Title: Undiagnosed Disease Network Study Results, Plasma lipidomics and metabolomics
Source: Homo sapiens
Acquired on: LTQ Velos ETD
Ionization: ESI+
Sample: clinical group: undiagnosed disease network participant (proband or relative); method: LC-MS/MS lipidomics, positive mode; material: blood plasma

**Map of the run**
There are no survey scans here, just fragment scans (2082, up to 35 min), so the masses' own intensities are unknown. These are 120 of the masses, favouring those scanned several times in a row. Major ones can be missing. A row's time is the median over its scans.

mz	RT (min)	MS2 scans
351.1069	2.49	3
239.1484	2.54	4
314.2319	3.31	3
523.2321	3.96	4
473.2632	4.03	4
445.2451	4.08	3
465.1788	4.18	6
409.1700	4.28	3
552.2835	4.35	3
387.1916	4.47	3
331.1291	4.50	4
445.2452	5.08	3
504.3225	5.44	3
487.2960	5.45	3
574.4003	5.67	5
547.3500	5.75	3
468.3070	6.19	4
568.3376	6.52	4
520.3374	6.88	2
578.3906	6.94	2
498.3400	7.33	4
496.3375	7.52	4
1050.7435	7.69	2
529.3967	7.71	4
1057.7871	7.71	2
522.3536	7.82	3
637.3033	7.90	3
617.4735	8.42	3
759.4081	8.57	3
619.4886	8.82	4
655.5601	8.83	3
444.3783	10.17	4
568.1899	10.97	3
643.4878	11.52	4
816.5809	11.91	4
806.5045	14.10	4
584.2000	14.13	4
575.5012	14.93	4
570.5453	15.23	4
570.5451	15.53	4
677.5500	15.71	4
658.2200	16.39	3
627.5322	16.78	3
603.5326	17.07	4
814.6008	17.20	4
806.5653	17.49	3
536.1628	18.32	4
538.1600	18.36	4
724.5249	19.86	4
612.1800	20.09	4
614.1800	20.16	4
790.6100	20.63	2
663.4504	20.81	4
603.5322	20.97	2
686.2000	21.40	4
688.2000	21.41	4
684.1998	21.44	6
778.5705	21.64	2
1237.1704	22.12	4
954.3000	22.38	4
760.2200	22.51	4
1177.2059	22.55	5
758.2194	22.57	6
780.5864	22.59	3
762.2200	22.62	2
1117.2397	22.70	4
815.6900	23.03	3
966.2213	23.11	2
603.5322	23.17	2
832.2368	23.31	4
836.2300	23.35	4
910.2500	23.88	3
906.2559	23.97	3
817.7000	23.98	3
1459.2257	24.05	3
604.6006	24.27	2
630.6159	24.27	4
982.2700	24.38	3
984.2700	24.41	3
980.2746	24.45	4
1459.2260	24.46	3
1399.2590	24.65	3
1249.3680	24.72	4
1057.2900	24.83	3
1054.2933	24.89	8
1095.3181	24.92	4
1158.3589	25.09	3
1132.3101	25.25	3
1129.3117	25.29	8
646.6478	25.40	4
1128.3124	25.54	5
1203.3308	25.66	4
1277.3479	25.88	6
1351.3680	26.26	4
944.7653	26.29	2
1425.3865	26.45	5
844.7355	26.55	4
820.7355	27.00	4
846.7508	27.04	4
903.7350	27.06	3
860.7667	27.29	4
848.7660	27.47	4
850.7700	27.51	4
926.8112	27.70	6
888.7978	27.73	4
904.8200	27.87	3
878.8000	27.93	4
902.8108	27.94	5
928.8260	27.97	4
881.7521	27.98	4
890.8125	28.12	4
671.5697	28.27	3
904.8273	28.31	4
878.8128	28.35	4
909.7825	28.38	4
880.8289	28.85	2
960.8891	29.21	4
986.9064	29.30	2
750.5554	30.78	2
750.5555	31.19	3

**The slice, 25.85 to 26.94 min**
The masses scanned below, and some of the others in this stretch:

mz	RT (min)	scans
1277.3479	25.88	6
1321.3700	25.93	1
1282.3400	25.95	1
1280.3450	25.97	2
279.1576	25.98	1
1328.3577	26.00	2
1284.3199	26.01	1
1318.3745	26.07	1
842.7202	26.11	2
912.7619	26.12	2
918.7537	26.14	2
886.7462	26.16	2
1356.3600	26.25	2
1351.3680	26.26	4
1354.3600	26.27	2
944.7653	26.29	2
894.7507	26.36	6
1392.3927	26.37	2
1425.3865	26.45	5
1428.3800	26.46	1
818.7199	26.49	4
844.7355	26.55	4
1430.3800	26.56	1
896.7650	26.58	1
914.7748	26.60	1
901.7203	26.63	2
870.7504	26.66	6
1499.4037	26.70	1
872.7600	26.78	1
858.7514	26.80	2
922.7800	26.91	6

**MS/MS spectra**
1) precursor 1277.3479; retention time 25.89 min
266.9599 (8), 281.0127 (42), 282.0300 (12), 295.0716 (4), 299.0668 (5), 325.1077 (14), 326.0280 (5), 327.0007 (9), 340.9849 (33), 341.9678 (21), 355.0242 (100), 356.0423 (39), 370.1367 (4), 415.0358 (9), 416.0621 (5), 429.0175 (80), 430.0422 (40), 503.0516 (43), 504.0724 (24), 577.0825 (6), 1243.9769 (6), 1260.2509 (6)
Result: Likely siloxane background ion. A better scan would help confirm this.

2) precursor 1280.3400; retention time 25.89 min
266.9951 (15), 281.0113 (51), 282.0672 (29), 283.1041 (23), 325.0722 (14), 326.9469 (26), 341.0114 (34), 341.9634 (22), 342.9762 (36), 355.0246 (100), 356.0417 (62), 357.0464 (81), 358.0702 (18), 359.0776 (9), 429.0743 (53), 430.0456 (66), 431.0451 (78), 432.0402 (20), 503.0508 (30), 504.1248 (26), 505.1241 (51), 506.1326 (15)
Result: Likely siloxane background ion. A better scan would help confirm this.

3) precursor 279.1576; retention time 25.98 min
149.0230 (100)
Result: Likely formula C16H22O4 ([M+H]+, ion C16H23O4+). Likely class: Benzene and substituted derivatives.
Peak formulas, by exact mass:
  149.0230: C8H5O3+
Chance of each structure for C16H22O4 [M+H]+:
  Dibutyl phthalate, CCCCOC(=O)c1ccccc1C(=O)OCCCC 0.27
  Octyl hydrogen phthalate, CCCCCCCCOC(=O)c1ccccc1C(=O)O 0.07
  Diisobutyl phthalate, CC(C)COC(=O)c1ccccc1C(=O)OCC(C)C 0.07
  other 0.59

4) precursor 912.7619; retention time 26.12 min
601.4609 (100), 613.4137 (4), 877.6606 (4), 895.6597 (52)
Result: Ion formula probably C57H102NO7+. A better scan would help confirm this. Much of the strong signal is not assigned to this ion.

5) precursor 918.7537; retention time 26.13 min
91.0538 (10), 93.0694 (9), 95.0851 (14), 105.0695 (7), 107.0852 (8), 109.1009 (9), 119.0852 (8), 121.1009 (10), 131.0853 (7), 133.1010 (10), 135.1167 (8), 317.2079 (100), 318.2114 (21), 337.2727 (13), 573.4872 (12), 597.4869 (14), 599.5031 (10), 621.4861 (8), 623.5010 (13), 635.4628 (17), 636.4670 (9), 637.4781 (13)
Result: The ion is C59H100NO6+.

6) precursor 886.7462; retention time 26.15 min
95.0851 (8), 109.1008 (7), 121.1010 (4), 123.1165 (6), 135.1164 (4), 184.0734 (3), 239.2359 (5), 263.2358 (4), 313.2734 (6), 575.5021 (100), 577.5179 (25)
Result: Likely formula C55H96O7 ([M+NH4]+, ion C55H100NO7+). Likely class: Glycerolipids.
Peak formulas, by exact mass:
  95.0851: C7H11+
  109.1008: C8H13+
  123.1165: C9H15+
  239.2359: C16H31O+
  263.2358: C18H31O+
  313.2734: C19H37O3+
  575.5021: C37H67O4+
  577.5179: C37H69O4+

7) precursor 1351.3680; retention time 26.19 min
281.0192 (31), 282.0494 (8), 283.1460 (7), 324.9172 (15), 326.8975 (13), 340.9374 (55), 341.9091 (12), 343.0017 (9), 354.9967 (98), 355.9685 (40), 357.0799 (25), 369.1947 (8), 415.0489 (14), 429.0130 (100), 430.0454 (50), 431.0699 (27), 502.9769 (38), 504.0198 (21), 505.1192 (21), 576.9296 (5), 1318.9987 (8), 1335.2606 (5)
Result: Likely siloxane background ion. A better scan would help confirm this.

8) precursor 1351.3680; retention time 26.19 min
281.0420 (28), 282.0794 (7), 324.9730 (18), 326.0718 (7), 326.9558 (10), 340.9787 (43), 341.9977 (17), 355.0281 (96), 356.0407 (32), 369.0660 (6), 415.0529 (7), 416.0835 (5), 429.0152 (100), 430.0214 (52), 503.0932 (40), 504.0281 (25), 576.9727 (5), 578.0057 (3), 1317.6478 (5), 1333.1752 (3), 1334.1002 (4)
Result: Likely siloxane background ion. A better scan would help confirm this.

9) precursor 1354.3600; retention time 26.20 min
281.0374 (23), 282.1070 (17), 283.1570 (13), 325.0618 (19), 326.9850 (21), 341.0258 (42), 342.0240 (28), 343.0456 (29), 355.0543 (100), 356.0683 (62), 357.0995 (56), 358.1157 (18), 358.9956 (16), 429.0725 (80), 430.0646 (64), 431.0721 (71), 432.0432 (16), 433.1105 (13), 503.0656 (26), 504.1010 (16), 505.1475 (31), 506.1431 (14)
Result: Likely siloxane background ion. A better scan would help confirm this.

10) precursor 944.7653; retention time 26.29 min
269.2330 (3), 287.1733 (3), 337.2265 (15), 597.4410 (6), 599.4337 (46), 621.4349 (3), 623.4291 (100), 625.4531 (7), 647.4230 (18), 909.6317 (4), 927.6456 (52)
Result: Ion formula probably C61H102NO6+.
Peak formulas, by exact mass:
  599.4337: C40H57NO3+•
  623.4291: C39H59O6+

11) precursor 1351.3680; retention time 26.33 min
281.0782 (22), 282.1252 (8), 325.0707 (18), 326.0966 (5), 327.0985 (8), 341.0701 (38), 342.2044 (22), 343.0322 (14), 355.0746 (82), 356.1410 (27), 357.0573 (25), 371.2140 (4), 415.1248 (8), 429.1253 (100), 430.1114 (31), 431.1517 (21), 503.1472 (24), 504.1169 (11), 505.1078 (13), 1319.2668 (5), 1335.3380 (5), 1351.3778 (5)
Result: Likely siloxane background ion. A better scan would help confirm this.

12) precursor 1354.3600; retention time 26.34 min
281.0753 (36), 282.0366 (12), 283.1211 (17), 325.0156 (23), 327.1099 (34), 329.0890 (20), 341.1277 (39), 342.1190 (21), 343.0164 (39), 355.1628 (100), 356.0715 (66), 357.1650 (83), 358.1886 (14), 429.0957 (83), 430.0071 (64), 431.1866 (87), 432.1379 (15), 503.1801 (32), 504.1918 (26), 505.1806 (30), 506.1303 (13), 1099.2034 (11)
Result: Likely siloxane background ion. A better scan would help confirm this.

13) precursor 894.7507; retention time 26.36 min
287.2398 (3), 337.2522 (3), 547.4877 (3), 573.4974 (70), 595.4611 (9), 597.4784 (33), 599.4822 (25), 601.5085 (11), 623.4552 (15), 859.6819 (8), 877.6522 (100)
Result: The ion is C57H100NO6+.

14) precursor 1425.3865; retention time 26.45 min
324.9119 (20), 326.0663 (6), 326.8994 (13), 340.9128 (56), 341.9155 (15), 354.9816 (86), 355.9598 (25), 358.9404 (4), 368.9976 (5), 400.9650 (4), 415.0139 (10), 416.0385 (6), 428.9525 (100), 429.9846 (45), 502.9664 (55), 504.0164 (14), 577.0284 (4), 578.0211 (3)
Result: Likely siloxane background ion. A better scan would help confirm this.

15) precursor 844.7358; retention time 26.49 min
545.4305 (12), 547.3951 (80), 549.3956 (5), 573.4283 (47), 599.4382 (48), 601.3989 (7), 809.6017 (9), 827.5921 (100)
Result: The ion is C53H98NO6+. A better scan would help confirm this. Much of the strong signal is not assigned to this ion.

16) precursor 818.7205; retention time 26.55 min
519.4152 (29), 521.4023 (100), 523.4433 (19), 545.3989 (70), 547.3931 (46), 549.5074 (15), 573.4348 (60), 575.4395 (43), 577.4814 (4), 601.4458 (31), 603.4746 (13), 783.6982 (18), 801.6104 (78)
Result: The ion is C51H96NO6+. A better scan would help confirm this. Much of the strong signal is not assigned to this ion.

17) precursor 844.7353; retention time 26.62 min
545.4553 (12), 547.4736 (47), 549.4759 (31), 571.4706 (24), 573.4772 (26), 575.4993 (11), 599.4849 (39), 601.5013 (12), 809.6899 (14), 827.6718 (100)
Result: The ion is C53H98NO6+.

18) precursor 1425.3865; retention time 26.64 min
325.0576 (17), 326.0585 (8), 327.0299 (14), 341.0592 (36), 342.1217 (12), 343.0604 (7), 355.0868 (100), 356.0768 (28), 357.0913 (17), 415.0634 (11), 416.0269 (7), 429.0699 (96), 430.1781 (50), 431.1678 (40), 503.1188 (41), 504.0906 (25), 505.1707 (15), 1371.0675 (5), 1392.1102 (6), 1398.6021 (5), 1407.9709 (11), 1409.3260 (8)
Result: Likely siloxane background ion. A better scan would help confirm this.

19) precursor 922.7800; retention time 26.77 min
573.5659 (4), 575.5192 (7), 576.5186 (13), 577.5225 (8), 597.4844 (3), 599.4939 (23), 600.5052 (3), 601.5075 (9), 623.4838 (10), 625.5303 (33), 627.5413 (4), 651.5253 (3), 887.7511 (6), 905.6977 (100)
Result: The ion is C59H104NO6+. Much of the strong signal is not assigned to this ion.

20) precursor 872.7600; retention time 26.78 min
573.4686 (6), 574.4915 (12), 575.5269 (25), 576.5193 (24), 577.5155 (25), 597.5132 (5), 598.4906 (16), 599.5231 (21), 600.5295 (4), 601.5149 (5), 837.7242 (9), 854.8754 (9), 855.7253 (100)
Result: Ion formula probably C55H100NO6+. The selected precursor is its M+2 isotope peak.

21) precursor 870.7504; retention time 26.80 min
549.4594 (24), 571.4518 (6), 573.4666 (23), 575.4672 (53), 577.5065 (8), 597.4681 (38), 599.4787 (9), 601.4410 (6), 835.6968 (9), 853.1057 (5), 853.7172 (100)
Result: The ion is C55H100NO6+. A better scan would help confirm this.

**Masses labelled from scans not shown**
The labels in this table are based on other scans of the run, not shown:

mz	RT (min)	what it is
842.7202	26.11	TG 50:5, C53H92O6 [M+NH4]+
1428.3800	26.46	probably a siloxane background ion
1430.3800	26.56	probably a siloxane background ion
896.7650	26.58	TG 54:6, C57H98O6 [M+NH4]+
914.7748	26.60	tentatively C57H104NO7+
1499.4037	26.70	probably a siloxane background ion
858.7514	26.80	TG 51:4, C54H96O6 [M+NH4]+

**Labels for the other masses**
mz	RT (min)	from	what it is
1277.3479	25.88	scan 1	probably a siloxane background ion
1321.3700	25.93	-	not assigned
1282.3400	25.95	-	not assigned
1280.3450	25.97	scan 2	probably a siloxane background ion
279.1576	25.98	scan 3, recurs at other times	probably C16H22O4 [M+H]+ (perhaps background, or a peak's tail)
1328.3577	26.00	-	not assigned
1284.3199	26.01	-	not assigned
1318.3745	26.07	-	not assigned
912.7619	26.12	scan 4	tentatively C57H102NO7+ (the spectrum may be mixed)
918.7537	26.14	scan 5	probably C59H100NO6+
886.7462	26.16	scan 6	probably C55H96O7 [M+NH4]+
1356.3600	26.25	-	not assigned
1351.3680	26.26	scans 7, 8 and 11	probably a siloxane background ion
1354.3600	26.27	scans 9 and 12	probably a siloxane background ion
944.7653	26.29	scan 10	tentatively C61H102NO6+
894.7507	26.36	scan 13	probably C57H100NO6+
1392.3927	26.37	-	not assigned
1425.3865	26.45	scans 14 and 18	probably a siloxane background ion
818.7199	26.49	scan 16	probably C51H96NO6+ (the spectrum may be mixed)
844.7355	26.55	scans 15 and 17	probably C53H98NO6+ (the spectrum may be mixed)
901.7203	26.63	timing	probably [M+Na]+ of the molecule that gives 896.7650 (TG 54:6)
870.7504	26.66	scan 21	probably C55H100NO6+
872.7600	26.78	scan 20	perhaps an isotope peak of C55H100NO6+
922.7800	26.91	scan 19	probably C59H104NO6+ (the spectrum may be mixed)

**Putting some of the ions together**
- At 26.58 min, 2 masses probably come from one molecule, TG 54:6 (C57H98O6): 896.7650 [M+NH4]+ and 901.7203 [M+Na]+.